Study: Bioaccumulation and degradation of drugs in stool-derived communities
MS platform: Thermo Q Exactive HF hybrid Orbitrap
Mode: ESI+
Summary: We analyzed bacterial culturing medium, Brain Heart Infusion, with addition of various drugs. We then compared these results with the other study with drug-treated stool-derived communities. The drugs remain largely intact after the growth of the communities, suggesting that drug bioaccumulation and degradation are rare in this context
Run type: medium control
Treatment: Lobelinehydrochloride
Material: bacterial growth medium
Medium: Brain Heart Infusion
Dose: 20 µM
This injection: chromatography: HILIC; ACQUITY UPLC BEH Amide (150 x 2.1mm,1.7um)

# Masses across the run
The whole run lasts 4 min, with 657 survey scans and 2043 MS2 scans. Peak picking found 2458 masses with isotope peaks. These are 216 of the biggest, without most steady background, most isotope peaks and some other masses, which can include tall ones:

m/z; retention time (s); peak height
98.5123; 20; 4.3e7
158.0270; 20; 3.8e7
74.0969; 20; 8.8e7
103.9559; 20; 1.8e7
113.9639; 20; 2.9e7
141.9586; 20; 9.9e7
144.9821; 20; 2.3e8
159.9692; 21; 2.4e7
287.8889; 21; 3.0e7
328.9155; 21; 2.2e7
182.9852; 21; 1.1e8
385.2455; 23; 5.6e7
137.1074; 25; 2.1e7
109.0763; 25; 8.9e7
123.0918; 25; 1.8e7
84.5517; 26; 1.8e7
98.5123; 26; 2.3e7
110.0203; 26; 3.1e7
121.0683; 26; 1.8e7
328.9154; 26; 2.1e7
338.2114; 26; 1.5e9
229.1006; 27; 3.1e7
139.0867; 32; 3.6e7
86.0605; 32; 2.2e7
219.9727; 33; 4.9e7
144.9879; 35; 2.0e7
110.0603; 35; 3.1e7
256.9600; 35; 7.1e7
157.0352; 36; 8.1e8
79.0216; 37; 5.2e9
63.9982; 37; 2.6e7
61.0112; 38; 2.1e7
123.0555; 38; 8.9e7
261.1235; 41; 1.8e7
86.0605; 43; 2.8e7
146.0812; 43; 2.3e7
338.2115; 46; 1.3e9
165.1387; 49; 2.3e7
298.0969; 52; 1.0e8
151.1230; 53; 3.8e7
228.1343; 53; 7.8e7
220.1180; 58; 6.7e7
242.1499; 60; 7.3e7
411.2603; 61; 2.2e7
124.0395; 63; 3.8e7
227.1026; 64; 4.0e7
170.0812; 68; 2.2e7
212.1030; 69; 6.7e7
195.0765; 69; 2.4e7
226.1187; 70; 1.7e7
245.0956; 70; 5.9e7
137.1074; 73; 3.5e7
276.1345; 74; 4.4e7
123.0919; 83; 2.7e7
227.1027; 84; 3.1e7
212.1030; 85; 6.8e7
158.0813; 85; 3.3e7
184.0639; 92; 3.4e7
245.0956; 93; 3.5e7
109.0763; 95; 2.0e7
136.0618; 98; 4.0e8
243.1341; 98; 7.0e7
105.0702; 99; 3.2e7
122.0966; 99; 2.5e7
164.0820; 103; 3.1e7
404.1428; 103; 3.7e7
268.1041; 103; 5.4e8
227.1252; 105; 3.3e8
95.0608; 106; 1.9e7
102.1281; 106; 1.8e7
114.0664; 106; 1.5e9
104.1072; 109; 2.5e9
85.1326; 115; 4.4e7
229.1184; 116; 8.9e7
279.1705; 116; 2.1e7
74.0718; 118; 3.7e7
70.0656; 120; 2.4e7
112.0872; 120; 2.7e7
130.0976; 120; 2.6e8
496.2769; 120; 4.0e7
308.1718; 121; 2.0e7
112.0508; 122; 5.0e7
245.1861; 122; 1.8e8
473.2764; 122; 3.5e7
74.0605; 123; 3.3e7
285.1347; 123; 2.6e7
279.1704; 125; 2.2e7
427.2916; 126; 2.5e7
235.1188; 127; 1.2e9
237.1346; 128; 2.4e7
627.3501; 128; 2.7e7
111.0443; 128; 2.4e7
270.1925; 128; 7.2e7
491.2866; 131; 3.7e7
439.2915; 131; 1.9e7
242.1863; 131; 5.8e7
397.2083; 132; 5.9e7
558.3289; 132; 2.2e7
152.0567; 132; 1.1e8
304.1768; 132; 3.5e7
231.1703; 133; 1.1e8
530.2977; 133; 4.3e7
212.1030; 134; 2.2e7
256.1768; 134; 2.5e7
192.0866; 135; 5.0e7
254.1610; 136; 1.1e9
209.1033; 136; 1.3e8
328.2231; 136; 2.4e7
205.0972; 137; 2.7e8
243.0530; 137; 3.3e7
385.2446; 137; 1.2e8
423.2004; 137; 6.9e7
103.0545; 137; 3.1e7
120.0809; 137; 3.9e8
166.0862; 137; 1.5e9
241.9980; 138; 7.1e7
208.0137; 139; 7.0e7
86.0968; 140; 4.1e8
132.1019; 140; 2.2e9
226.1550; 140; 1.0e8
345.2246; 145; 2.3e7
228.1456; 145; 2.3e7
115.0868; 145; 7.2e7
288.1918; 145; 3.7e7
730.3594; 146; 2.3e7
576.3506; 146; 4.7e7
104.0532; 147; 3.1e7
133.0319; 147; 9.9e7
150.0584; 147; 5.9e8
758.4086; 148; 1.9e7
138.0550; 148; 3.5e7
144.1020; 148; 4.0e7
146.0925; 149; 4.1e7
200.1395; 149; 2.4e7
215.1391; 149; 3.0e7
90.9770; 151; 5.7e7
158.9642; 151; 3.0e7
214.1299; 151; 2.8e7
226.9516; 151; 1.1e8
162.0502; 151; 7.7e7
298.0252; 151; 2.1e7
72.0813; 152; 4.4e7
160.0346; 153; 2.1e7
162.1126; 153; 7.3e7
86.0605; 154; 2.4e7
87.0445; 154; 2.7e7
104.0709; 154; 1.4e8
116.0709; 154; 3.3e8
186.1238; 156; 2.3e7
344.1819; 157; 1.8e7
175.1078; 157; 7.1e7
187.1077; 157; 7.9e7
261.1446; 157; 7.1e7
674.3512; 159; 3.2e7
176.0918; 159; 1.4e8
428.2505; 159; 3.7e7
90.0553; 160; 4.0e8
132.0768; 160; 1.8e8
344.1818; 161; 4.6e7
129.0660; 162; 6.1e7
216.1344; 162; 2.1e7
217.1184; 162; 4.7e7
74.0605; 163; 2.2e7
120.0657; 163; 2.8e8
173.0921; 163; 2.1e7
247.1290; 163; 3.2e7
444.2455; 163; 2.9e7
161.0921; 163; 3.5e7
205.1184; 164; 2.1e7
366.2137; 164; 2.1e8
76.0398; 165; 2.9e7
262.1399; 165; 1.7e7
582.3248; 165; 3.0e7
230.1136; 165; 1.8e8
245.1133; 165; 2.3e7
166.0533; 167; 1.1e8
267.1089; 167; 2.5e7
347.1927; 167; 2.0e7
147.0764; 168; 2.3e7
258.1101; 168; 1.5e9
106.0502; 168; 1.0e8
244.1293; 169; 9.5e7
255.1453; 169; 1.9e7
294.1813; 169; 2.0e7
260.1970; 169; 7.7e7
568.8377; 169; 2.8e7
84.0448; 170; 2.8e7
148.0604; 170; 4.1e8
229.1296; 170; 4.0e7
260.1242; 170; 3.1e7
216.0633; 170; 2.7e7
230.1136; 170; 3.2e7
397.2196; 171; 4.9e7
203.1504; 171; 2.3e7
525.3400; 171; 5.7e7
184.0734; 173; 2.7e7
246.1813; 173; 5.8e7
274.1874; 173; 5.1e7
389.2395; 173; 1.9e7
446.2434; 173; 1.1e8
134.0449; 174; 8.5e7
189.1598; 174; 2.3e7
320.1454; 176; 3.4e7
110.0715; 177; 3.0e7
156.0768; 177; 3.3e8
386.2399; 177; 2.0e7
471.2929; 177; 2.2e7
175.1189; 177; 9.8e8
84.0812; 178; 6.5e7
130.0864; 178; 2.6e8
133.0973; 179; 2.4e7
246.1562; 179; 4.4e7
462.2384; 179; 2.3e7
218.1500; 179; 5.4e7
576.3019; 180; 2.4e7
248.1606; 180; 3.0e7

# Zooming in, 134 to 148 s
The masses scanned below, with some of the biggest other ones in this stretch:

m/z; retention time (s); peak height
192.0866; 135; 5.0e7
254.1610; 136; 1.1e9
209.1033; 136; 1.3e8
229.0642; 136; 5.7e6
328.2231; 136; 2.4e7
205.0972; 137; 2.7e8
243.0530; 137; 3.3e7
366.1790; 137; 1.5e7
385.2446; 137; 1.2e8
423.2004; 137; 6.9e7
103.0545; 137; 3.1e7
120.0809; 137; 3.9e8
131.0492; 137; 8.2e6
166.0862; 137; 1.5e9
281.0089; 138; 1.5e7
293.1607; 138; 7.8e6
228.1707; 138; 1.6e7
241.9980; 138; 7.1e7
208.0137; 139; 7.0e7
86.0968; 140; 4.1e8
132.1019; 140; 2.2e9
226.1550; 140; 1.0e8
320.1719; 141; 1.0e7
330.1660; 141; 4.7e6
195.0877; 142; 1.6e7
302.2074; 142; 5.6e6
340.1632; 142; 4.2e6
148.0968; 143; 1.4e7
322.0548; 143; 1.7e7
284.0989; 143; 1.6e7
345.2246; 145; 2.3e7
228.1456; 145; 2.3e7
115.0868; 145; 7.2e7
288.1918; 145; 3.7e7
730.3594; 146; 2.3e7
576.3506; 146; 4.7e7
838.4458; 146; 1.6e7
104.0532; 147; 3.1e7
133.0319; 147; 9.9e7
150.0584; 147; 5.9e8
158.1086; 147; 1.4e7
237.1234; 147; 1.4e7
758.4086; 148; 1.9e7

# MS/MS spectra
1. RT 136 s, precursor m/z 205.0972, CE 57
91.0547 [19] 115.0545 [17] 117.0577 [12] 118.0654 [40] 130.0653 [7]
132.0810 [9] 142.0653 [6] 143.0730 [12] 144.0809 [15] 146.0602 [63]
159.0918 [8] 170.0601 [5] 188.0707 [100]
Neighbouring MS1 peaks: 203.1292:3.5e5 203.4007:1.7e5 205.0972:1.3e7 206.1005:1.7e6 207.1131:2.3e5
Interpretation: [M+H]+, C11H12N2O2, NC(Cc1c[nH]c2ccccc12)C(=O)O, Tryptophan [level 2]. (Organoheterocyclic compounds > Indoles and derivatives).
Annotated peaks: 91.0547 C7H7+; 115.0545 C9H7+ (loss of C2H6N2O2); 117.0577 C8H7N+•; 118.0654 C8H8N+ from *c1c[nH]c2ccccc12; 130.0653 C9H8N+ indolylmethyl (quinolinium); 132.0810 C9H10N+ from *Cc1c[nH]c2ccccc12; 142.0653 C10H8N+ (loss of CH5NO2); 143.0730 C10H9N+•; 144.0809 C10H10N+ (loss of CH3NO2); 146.0602 C9H8NO+ (loss of C2H5NO); 159.0918 C10H11N2+ tryptophan immonium; 170.0601 C11H8NO+ (loss of H2O + NH3); 188.0707 C11H10NO2+ (loss of NH3)

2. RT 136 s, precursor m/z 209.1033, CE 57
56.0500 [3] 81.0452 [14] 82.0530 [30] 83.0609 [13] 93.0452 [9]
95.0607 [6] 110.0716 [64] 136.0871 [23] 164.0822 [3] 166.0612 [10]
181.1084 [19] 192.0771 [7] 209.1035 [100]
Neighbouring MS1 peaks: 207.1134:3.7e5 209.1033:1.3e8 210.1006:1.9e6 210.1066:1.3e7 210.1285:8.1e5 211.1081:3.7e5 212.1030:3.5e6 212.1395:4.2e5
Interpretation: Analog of Cyclo(his-pro) (O=C1NC(Cc2cnc[nH]2)C(=O)N2CCCC12); mass difference -26.0157, -C2H2. (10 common, 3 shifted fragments) That gives C9H12N4O2 ([M+H]+). Probably C2H2 fewer; the site is not known. Treat the relationship as a lead only.
Annotated peaks: 56.0500 C3H6N+; 81.0452 C4H5N2+; 83.0609 C4H7N2+; 93.0452 C5H5N2+; 95.0607 C5H7N2+; 110.0716 C5H8N3+ (loss of C4H5NO2); 136.0871 C7H10N3+ (loss of C2H3NO2); 164.0822 C8H10N3O+ (loss of CH3NO); 166.0612 C7H8N3O2+ (loss of C2H5N); 181.1084 C8H13N4O+ (loss of CO); 209.1035 precursor

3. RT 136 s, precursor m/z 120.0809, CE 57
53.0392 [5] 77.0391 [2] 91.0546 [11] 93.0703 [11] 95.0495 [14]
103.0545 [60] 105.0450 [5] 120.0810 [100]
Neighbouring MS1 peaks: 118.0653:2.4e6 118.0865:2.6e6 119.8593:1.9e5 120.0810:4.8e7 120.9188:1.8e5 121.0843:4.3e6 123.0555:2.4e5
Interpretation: The ion is C8H10N+. May be an in-source fragment.
Annotated peaks: 53.0392 C4H5+ (loss of C4H5N); 91.0546 C7H7+ (loss of CH3N); 93.0703 C7H9+ (loss of HCN); 103.0545 C8H7+ (loss of NH3); 120.0810 precursor

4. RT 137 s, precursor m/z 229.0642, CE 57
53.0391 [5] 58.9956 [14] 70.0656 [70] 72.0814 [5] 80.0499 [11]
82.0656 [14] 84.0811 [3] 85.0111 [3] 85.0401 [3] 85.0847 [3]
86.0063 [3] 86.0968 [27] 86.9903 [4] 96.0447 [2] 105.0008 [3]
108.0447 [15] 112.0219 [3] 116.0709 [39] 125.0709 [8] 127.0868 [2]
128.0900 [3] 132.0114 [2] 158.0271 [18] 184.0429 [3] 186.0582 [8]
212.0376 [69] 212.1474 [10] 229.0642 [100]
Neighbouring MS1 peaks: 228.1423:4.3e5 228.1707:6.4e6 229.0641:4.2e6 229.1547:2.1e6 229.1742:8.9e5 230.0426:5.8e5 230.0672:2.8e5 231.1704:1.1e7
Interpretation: Best ion formula, uncertain: C9H13N2O3S+.
Annotated peaks: 53.0391 C4H5+; 58.9956 C2H3S+; 70.0656 C4H8N+; 72.0814 C4H10N+; 80.0499 C5H6N+; 82.0656 C5H8N+; 85.0111 C4H5S+; 85.0401 C3H5N2O+; 86.0063 C3H4NS+; 86.9903 C3H3OS+; 108.0447 C6H6NO+; 112.0219 C5H6NS+; 116.0709 C5H10NO2+; 125.0709 C6H9N2O+; 158.0271 C6H8NO2S+ (loss of C3H5NO); 186.0582 C8H12NO2S+ (loss of HNCO); 212.0376 C9H10NO3S+ (loss of NH3); 229.0642 precursor

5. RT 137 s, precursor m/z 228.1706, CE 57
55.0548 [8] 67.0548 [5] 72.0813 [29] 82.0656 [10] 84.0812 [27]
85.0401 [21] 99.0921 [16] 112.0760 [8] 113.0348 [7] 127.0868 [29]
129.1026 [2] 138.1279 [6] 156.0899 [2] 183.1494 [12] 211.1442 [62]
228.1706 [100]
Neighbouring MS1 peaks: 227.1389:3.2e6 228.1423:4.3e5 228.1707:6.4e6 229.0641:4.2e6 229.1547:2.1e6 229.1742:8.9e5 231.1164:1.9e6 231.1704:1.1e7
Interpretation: The ion is C11H22N3O2+. Class: Carboxylic acids and derivatives.
Chance of each structure for C11H21N3O2 [M+H]+: 3-(4-aminobutyl)-6-propan-2-ylpiperazine-2,5-dione, CC(C)C1NC(=O)C(CCCCN)NC1=O (in silico) (0.10); something else (0.90)
Annotated peaks: 55.0548 C4H7+; 67.0548 C5H7+; 72.0813 C4H10N+; 82.0656 C5H8N+; 84.0812 C5H10N+; 85.0401 C3H5N2O+; 99.0921 C5H11N2+; 112.0760 C6H10NO+; 113.0348 C4H5N2O2+; 127.0868 C6H11N2O+; 138.1279 C9H16N+ (loss of C2H6N2O2); 183.1494 C10H19N2O+ (loss of CH3NO); 211.1442 C11H19N2O2+ (loss of NH3); 228.1706 precursor

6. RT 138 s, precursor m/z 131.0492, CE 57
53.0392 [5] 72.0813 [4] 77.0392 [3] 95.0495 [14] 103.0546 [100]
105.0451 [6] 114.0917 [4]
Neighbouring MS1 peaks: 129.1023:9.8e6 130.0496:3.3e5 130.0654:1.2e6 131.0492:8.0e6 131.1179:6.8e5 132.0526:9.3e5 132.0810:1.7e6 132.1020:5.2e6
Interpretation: The ion is C9H7O+.
Annotated peaks: 103.0546 C8H7+ (loss of CO)

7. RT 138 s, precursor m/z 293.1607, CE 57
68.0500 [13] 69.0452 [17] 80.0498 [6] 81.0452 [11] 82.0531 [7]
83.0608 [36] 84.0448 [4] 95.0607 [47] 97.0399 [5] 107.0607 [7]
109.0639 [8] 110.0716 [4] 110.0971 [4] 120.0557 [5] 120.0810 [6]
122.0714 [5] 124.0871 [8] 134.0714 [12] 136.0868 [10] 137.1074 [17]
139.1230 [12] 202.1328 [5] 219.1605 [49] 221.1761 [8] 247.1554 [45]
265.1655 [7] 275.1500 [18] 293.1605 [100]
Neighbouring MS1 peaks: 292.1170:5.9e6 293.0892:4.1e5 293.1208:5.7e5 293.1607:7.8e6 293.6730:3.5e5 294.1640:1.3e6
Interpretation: Best ion formula, uncertain: C14H21N4O3+.
Annotated peaks: 68.0500 C4H6N+; 69.0452 C3H5N2+; 80.0498 C5H6N+; 81.0452 C4H5N2+; 83.0608 C4H7N2+; 84.0448 C4H6NO+; 95.0607 C5H7N2+; 97.0399 C4H5N2O+; 107.0607 C6H7N2+; 109.0639 C5H7N3+•; 110.0716 C5H8N3+; 110.0971 C7H12N+; 120.0557 C6H6N3+; 120.0810 C8H10N+; 122.0714 C6H8N3+; 124.0871 C6H10N3+; 134.0714 C7H8N3+; 136.0868 C7H10N3+; 137.1074 C8H13N2+; 139.1230 C8H15N2+; 219.1605 C12H19N4+ (loss of C2H2O3); 221.1761 C12H21N4+ (loss of C2O3); 247.1554 C13H19N4O+ (loss of CH2O2); 275.1500 C14H19N4O2+ (loss of H2O); 293.1605 precursor

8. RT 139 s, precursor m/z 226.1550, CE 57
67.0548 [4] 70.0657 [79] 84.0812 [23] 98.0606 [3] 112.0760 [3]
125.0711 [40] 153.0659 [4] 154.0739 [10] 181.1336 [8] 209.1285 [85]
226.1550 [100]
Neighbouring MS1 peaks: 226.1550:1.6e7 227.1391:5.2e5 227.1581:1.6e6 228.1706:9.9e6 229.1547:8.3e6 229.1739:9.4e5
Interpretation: Likely formula C11H19N3O2 ([M+H]+, ion C11H20N3O2+). Class: Carboxylic acids and derivatives.
Annotated peaks: 67.0548 C5H7+; 70.0657 C4H8N+; 84.0812 C5H10N+; 125.0711 C6H9N2O+; 153.0659 C7H9N2O2+ (loss of C4H11N); 154.0739 C7H10N2O2+•; 181.1336 C10H17N2O+ (loss of CH3NO); 209.1285 C11H17N2O2+ (loss of NH3); 226.1550 precursor

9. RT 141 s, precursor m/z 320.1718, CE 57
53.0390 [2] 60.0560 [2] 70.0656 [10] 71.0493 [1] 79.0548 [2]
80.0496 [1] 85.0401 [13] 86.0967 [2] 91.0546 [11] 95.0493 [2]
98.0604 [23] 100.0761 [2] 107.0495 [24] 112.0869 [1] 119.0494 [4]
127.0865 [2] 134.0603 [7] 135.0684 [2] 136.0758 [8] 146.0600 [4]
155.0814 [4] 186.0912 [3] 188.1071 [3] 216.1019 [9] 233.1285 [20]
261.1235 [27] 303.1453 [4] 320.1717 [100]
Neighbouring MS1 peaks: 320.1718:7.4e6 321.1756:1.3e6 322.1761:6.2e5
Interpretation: Likely formula C15H21N5O3 ([M+H]+, ion C15H22N5O3+).
Chance of each structure for C15H21N5O3 [M+H]+: N=C(N)NCCCC1NC(=O)C(Cc2ccc(O)cc2)NC1=O (0.50); something else (0.50)
Annotated peaks: 53.0390 C4H5+; 70.0656 C4H8N+; 71.0493 C4H7O+; 79.0548 C6H7+; 80.0496 C5H6N+; 85.0401 C3H5N2O+; 86.0967 C5H12N+; 91.0546 C7H7+; 95.0493 C6H7O+; 98.0604 C5H8NO+; 100.0761 C5H10NO+; 107.0495 C7H7O+; 112.0869 C5H10N3+; 119.0494 C8H7O+; 127.0865 C6H11N2O+; 134.0603 C8H8NO+; 136.0758 C8H10NO+; 146.0600 C9H8NO+; 155.0814 C7H11N2O2+; 186.0912 C12H12NO+; 188.1071 C12H14NO+; 216.1019 C13H14NO2+; 233.1285 C13H17N2O2+ (loss of C2H5N3O); 261.1235 C14H17N2O3+ (loss of CH5N3); 303.1453 C15H19N4O3+ (loss of NH3); 320.1717 precursor

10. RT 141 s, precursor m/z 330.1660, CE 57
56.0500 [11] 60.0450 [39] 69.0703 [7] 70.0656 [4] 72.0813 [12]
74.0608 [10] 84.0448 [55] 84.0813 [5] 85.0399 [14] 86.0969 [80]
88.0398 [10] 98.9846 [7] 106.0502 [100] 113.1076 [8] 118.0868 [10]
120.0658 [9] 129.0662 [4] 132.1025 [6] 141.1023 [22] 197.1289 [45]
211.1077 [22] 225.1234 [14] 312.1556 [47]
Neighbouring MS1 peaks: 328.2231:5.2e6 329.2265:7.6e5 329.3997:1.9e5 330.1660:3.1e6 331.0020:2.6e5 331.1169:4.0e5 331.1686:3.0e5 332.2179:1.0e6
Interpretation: The ion is C14H24N3O6+.
Annotated peaks: 56.0500 C3H6N+; 60.0450 C2H6NO+; 69.0703 C5H9+; 70.0656 C4H8N+; 72.0813 C4H10N+; 74.0608 C3H8NO+; 84.0448 C4H6NO+; 84.0813 C5H10N+; 85.0399 C3H5N2O+; 86.0969 C5H12N+; 88.0398 C3H6NO2+; 106.0502 C3H8NO3+; 113.1076 C6H13N2+; 118.0868 C5H12NO2+; 120.0658 C4H10NO3+; 132.1025 C6H14NO2+; 141.1023 C7H13N2O+; 197.1289 C10H17N2O2+; 211.1077 C10H15N2O3+; 225.1234 C11H17N2O3+; 312.1556 C14H22N3O5+ (loss of H2O)

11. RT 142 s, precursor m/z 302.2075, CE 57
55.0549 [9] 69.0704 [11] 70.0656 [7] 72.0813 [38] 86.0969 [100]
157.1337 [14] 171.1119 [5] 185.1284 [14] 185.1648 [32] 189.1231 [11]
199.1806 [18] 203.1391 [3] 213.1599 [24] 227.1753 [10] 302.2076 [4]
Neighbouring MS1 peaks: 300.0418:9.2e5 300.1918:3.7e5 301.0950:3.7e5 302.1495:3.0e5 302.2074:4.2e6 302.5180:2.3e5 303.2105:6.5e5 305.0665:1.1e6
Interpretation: Tentatively Ile-Val-Ala, CCC(C)C(N)C(=O)NC(C(=O)NC(C)C(=O)O)C(C)C or a related isomer (C14H27N3O4, [M+H]+).
Chance of each structure for C14H27N3O4 [M+H]+: Ile-Val-Ala, CCC(C)C(N)C(=O)NC(C(=O)NC(C)C(=O)O)C(C)C (0.24); Val-Ile-Ala, CCC(C)C(NC(=O)C(N)C(C)C)C(=O)NC(C)C(=O)O (0.04); Leu-Val-Ala, CC(C)CC(N)C(=O)NC(C(=O)NC(C)C(=O)O)C(C)C (0.03); something else (0.69)
Annotated peaks: 55.0549 C4H7+; 69.0704 C5H9+; 70.0656 C4H8N+; 72.0813 C4H10N+; 86.0969 C5H12N+; 157.1337 C8H17N2O+; 185.1284 C9H17N2O2+; 185.1648 C10H21N2O+; 189.1231 C8H17N2O3+; 199.1806 C11H23N2O+; 213.1599 C11H21N2O2+ (loss of C3H7NO2); 227.1753 C12H23N2O2+ (loss of C2H5NO2); 302.2076 precursor

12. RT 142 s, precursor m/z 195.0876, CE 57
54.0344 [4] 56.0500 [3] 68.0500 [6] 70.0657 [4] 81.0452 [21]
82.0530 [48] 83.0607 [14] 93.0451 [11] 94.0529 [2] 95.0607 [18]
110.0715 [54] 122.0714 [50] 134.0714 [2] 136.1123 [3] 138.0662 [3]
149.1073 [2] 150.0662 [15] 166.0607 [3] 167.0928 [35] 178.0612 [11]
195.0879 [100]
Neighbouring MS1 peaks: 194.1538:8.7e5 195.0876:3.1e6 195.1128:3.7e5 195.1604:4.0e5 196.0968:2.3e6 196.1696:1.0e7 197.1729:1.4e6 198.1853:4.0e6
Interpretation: The ion is C8H11N4O2+. Class: Carboxylic acids and derivatives.
Annotated peaks: 54.0344 C3H4N+; 56.0500 C3H6N+; 68.0500 C4H6N+; 70.0657 C4H8N+; 81.0452 C4H5N2+; 83.0607 C4H7N2+; 93.0451 C5H5N2+; 95.0607 C5H7N2+; 110.0715 C5H8N3+ (loss of C3H3NO2); 122.0714 C6H8N3+ (loss of C2H3NO2); 134.0714 C7H8N3+ (loss of CH3NO2); 138.0662 C6H8N3O+ (loss of C2H3NO); 150.0662 C7H8N3O+ (loss of CH3NO); 166.0607 C7H8N3O2+ (loss of CH3N); 167.0928 C7H11N4O+ (loss of CO); 178.0612 C8H8N3O2+ (loss of NH3); 195.0879 precursor

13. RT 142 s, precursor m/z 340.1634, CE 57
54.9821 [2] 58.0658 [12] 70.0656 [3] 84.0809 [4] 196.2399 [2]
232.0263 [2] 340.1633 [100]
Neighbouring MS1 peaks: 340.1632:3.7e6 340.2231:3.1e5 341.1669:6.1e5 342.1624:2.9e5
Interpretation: Appears at about the same time as scan 11, and together they fit one molecule, C14H27N3O4, as [M+H]+ there and [M+K]+ here. That would make the ion C14H27KN3O4+.
Annotated peaks: 58.0658 C3H8N+; 70.0656 C4H8N+; 84.0809 C5H10N+; 340.1633 precursor

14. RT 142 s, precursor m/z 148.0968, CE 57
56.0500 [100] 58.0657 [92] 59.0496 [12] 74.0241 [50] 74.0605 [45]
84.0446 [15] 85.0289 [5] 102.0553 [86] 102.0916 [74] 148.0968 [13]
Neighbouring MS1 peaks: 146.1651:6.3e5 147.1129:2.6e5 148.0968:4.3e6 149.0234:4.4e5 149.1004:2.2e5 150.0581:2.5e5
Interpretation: The ion is C6H14NO3+. Class: Carboxylic acids and derivatives.
Annotated peaks: 56.0500 C3H6N+ (loss of C3H8O3); 58.0657 C3H8N+ (loss of C3H6O3); 59.0496 C3H7O+ (loss of C3H7NO2); 74.0241 C2H4NO2+ (loss of C4H10O); 74.0605 C3H8NO+ (loss of C3H6O2); 84.0446 C4H6NO+; 85.0289 C4H5O2+; 102.0553 C4H8NO2+ (loss of C2H6O); 102.0916 C5H12NO+ (loss of CH2O2); 148.0968 precursor

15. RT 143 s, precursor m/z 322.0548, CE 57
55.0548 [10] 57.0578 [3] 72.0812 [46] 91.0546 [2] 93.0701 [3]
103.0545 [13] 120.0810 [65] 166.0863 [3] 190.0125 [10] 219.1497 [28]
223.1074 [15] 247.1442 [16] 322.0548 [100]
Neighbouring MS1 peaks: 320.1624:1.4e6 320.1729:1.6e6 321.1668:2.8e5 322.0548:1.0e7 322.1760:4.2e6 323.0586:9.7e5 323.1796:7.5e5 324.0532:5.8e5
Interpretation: Likely formula C10H13N5O5 ([M+K]+, ion C10H13KN5O5+). Class: Purine nucleosides. This ion alone may not settle the call.
Annotated peaks: 55.0548 C4H7+; 72.0812 C4H10N+; 93.0701 C7H9+; 120.0810 C8H10N+; 190.0125 C5H5KN5O+; 322.0548 precursor

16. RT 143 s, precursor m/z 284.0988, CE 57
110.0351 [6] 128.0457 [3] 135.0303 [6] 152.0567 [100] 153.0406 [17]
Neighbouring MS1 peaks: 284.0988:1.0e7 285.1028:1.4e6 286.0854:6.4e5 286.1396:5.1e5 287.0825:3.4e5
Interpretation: Appears at about the same time as scan 15, and together they fit one molecule, C10H13N5O5, as [M+K]+ there and [M+H]+ here. So this ion is probably C10H14N5O5+.
Chance of each structure for C10H13N5O5 [M+H]+: Guanosine, Nc1nc2c(ncn2C2OC(CO)C(O)C2O)c(=O)[nH]1 (0.43); something else (0.57)
Annotated peaks: 110.0351 C4H4N3O+; 135.0303 C5H3N4O+; 152.0567 C5H6N5O+; 153.0406 C5H5N4O2+

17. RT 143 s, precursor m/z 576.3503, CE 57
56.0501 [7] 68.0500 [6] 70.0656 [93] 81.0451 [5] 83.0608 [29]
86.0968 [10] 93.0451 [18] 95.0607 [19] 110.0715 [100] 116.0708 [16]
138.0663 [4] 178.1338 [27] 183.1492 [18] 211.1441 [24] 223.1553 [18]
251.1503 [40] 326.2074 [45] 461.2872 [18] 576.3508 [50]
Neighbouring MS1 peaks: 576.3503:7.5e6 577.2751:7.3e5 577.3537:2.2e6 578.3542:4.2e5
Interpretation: Likely formula C28H45N7O6 ([M+H]+, ion C28H46N7O6+). Class: Polypeptides.
Annotated peaks: 56.0501 C3H6N+; 68.0500 C4H6N+; 70.0656 C4H8N+; 81.0451 C4H5N2+; 83.0608 C4H7N2+; 86.0968 C5H12N+; 93.0451 C5H5N2+; 95.0607 C5H7N2+; 110.0715 C5H8N3+; 116.0708 C5H10NO2+; 178.1338 C10H16N3+; 183.1492 C10H19N2O+; 211.1441 C11H19N2O2+; 461.2872 C23H37N6O4+; 576.3508 precursor

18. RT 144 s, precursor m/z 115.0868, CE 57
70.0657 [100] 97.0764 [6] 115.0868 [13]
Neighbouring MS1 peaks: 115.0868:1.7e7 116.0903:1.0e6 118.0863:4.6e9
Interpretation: The ion is C5H11N2O+. Class: Carboxylic acids and derivatives.
Chance of each structure: 3-aminopiperidin-2-one, NC1CCCNC1=O as [M+H]+ (0.34); Ornithine, NCCCC(N)C(=O)O as [M+H-H2O]+ (0.28); prolinamide, NC(=O)C1CCCN1 as [M+H]+ (0.07); something else (0.31)
Annotated peaks: 70.0657 C4H8N+ (loss of CH3NO); 97.0764 C5H9N2+ (loss of H2O); 115.0868 precursor

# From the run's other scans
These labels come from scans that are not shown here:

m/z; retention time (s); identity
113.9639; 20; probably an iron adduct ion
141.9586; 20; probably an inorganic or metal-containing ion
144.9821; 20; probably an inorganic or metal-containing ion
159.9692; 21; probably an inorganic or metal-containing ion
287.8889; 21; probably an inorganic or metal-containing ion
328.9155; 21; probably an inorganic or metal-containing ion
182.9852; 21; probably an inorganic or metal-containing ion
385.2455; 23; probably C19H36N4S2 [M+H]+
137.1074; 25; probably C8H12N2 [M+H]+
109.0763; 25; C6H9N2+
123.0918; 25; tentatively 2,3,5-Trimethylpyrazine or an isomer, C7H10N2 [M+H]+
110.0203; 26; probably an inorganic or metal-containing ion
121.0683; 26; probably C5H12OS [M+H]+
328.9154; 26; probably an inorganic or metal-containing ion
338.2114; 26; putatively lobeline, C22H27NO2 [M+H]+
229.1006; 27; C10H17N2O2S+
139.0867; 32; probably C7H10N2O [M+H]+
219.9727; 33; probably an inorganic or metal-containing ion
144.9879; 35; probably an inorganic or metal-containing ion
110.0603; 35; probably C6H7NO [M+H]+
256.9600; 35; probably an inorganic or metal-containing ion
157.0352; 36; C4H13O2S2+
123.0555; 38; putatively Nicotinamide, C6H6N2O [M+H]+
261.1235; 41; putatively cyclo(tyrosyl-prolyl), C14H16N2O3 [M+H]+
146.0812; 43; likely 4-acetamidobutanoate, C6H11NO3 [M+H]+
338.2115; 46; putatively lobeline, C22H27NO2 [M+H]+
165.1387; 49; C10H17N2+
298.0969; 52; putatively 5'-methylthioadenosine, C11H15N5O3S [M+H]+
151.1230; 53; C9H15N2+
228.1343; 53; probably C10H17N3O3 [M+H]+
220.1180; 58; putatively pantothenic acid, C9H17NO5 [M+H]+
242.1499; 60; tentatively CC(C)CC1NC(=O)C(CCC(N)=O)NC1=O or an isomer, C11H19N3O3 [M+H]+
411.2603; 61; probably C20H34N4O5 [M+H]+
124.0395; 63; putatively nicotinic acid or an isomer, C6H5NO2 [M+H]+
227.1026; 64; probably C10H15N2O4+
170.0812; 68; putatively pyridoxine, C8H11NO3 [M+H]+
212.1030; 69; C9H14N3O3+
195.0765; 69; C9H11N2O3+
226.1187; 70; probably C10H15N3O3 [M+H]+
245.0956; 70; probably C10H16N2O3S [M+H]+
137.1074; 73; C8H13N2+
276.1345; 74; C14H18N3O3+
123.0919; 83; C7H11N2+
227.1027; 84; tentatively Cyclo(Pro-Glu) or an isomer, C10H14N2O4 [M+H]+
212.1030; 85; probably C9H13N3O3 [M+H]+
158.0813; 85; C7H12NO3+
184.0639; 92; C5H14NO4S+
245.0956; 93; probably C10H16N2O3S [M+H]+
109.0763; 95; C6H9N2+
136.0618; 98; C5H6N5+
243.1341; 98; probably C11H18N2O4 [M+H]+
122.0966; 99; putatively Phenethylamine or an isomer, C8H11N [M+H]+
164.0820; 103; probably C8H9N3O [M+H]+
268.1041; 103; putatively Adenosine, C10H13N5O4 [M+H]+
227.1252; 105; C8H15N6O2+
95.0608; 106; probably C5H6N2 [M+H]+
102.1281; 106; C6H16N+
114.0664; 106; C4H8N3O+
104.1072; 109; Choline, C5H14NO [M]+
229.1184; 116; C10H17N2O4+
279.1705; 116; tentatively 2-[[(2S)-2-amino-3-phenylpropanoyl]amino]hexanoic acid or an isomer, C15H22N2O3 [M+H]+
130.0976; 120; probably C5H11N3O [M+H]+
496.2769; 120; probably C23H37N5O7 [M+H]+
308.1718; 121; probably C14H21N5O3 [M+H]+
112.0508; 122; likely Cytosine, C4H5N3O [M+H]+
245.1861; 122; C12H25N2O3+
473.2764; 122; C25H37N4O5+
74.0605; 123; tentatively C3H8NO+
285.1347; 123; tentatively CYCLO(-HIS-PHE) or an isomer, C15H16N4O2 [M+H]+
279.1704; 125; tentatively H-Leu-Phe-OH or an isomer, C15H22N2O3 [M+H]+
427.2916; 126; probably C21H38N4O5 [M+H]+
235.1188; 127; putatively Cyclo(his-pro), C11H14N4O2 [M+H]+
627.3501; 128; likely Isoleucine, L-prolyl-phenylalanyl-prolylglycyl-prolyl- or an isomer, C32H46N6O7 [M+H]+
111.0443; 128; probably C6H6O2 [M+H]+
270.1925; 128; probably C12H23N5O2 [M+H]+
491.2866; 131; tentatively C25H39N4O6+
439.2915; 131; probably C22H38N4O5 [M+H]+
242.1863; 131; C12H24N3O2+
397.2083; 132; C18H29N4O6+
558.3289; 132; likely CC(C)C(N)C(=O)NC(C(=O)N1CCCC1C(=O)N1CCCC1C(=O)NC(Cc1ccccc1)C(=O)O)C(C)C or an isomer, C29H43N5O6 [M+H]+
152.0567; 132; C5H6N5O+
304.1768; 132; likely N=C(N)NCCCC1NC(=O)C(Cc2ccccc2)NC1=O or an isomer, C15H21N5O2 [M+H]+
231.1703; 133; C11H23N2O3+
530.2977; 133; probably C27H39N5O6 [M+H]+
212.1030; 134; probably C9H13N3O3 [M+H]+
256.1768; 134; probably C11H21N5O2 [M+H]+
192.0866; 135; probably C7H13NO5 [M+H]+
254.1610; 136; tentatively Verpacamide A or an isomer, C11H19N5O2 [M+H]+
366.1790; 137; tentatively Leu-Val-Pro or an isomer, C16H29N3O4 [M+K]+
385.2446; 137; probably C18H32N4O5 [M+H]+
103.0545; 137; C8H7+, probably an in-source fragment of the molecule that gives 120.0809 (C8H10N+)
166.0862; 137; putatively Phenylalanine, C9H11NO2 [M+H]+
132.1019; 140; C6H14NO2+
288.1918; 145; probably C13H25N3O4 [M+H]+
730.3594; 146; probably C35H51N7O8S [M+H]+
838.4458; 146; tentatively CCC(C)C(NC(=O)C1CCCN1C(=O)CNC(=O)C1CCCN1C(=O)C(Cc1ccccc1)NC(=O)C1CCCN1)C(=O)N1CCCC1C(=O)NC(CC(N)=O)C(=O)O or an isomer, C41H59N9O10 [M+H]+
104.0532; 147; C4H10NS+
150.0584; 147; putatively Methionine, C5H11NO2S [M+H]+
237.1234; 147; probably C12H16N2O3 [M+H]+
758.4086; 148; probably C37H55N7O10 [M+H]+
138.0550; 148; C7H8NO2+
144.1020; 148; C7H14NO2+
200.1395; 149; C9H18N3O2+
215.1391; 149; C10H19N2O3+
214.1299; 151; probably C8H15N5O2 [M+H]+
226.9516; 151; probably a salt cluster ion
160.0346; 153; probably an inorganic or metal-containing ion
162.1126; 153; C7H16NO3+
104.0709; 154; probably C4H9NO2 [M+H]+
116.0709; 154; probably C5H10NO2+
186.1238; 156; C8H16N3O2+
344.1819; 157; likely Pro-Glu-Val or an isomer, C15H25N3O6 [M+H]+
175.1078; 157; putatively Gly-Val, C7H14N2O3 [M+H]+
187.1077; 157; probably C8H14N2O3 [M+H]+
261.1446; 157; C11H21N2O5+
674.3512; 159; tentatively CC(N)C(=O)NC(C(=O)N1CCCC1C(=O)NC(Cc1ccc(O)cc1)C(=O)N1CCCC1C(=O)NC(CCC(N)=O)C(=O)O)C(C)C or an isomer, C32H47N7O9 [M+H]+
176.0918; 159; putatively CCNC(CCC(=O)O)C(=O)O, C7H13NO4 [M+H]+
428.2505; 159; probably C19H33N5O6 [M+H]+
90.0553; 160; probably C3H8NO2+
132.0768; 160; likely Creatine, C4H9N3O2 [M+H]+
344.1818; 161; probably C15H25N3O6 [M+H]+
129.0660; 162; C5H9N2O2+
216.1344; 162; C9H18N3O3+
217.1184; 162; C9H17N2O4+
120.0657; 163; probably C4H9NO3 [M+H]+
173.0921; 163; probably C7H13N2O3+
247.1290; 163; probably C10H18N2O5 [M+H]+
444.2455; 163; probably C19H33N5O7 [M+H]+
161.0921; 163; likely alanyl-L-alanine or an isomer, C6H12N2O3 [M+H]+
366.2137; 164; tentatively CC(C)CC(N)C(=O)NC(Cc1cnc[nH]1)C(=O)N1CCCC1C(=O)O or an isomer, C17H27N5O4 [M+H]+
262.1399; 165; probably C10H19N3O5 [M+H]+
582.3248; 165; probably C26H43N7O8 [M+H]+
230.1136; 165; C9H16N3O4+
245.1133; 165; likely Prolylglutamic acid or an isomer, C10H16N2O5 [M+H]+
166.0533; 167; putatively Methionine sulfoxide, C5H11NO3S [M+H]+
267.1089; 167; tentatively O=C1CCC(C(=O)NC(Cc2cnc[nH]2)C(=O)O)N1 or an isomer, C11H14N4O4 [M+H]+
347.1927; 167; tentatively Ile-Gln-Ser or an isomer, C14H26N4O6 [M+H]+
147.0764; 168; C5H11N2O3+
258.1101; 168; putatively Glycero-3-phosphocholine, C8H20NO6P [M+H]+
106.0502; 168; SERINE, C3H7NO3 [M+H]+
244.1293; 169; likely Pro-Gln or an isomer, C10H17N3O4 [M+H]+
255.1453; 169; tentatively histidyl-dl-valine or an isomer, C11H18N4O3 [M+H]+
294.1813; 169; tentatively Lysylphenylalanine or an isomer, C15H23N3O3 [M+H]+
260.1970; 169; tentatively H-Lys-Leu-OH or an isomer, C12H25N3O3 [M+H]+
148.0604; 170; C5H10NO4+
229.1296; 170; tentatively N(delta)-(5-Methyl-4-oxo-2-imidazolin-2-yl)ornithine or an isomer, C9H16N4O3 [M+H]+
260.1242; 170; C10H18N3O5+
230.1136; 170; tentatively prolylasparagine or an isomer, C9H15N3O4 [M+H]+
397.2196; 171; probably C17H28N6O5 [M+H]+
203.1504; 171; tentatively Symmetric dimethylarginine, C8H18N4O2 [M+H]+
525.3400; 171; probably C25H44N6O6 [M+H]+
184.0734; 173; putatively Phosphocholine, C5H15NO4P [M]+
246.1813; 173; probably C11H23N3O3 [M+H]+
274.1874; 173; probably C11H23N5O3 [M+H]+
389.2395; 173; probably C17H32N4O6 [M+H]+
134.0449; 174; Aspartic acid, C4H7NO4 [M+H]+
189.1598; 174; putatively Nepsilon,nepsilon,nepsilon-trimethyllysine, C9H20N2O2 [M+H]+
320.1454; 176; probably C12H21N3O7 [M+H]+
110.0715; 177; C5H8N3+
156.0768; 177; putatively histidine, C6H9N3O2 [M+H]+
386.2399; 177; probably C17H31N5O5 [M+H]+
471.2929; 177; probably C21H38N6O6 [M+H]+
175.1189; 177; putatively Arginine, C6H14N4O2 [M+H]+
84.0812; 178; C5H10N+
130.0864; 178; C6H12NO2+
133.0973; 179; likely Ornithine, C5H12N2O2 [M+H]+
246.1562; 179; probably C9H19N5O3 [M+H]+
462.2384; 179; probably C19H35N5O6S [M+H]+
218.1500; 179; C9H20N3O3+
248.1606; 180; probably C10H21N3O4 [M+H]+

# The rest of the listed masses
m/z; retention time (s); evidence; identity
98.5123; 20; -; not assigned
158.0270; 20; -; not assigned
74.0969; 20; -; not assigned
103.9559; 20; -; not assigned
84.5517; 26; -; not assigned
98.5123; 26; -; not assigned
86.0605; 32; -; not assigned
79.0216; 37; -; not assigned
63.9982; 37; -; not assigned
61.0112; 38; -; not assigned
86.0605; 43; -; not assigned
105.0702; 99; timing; probably [M+H-NH3]+ of the molecule that gives 122.0966 (putatively Phenethylamine or an isomer)
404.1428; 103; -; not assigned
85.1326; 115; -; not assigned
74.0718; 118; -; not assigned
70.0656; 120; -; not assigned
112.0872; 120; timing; probably [M+H-H2O]+ of the molecule that gives 130.0976 (C5H11N3O)
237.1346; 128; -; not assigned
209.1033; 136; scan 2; probably C9H12N4O2 [M+H]+
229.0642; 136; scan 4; tentatively C9H13N2O3S+
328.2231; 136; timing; probably [M+H]+ of the molecule that gives 366.1790 (tentatively Leu-Val-Pro or an isomer)
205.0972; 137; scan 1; putatively Tryptophan, C11H12N2O2 [M+H]+
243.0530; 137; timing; probably [M+K]+ of the molecule that gives 205.0972 (putatively Tryptophan)
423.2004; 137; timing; probably [M+K]+ of the molecule that gives 385.2446 (C18H32N4O5)
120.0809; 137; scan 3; C8H10N+
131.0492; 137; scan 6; C9H7O+
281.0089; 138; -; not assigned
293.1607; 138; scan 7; tentatively C14H21N4O3+
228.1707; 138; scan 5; C11H22N3O2+
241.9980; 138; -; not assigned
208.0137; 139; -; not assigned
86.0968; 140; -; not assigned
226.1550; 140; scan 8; probably C11H19N3O2 [M+H]+
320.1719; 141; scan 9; probably C15H21N5O3 [M+H]+
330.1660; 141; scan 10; C14H24N3O6+
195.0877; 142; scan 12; C8H11N4O2+
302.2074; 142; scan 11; tentatively Ile-Val-Ala or an isomer, C14H27N3O4 [M+H]+
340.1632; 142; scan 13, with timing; probably [M+K]+ of the molecule that gives 302.2074 (tentatively Ile-Val-Ala or an isomer)
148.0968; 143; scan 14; C6H14NO3+
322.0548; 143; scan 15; probably C10H13N5O5 [M+K]+
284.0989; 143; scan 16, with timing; probably [M+H]+ of the molecule that gives 322.0548 (C10H13N5O5)
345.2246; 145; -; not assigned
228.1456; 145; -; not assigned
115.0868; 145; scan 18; C5H11N2O+
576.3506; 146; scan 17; probably C28H45N7O6 [M+H]+
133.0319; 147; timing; probably [M+H-NH3]+ of the molecule that gives 150.0584 (putatively Methionine)
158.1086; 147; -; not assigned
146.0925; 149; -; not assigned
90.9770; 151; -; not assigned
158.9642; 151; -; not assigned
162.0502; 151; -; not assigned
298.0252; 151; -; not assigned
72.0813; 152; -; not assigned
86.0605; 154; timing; probably [M+H-H2O]+ of the molecule that gives 104.0709 (C4H9NO2)
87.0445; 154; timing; probably [M+H-NH3]+ of the molecule that gives 104.0709 (C4H9NO2)
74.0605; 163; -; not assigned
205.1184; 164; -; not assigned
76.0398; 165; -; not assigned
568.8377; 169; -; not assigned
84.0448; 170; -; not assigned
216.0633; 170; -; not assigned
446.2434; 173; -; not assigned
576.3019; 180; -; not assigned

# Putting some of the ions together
- At 99 s, 2 masses probably come from one molecule, putatively Phenethylamine or an isomer (C8H11N): 122.0966 [M+H]+ and 105.0702 [M+H-NH3]+.
- At 120 s, 2 masses probably come from one molecule, C5H11N3O: 130.0976 [M+H]+ and 112.0872 [M+H-H2O]+.
- At 137 s, 2 masses probably come from one molecule, putatively Tryptophan (C11H12N2O2): 205.0972 [M+H]+ and 243.0530 [M+K]+.
- At 137 s, 2 masses probably come from one molecule, tentatively Leu-Val-Pro or an isomer (C16H29N3O4): 366.1790 [M+K]+ and 328.2231 [M+H]+.
- At 137 s, 2 masses probably come from one molecule, C18H32N4O5: 385.2446 [M+H]+ and 423.2004 [M+K]+.
- At 142 s, 2 masses probably come from one molecule, tentatively Ile-Val-Ala or an isomer (C14H27N3O4): 302.2074 [M+H]+ and 340.1632 [M+K]+.
- At 143 s, 2 masses probably come from one molecule, C10H13N5O5: 322.0548 [M+K]+ and 284.0989 [M+H]+.
- At 147 s, 2 masses probably come from one molecule, putatively Methionine (C5H11NO2S): 150.0584 [M+H]+ and 133.0319 [M+H-NH3]+.
- At 154 s, 3 masses probably come from one molecule, C4H9NO2: 104.0709 [M+H]+, 86.0605 [M+H-H2O]+ and 87.0445 [M+H-NH3]+.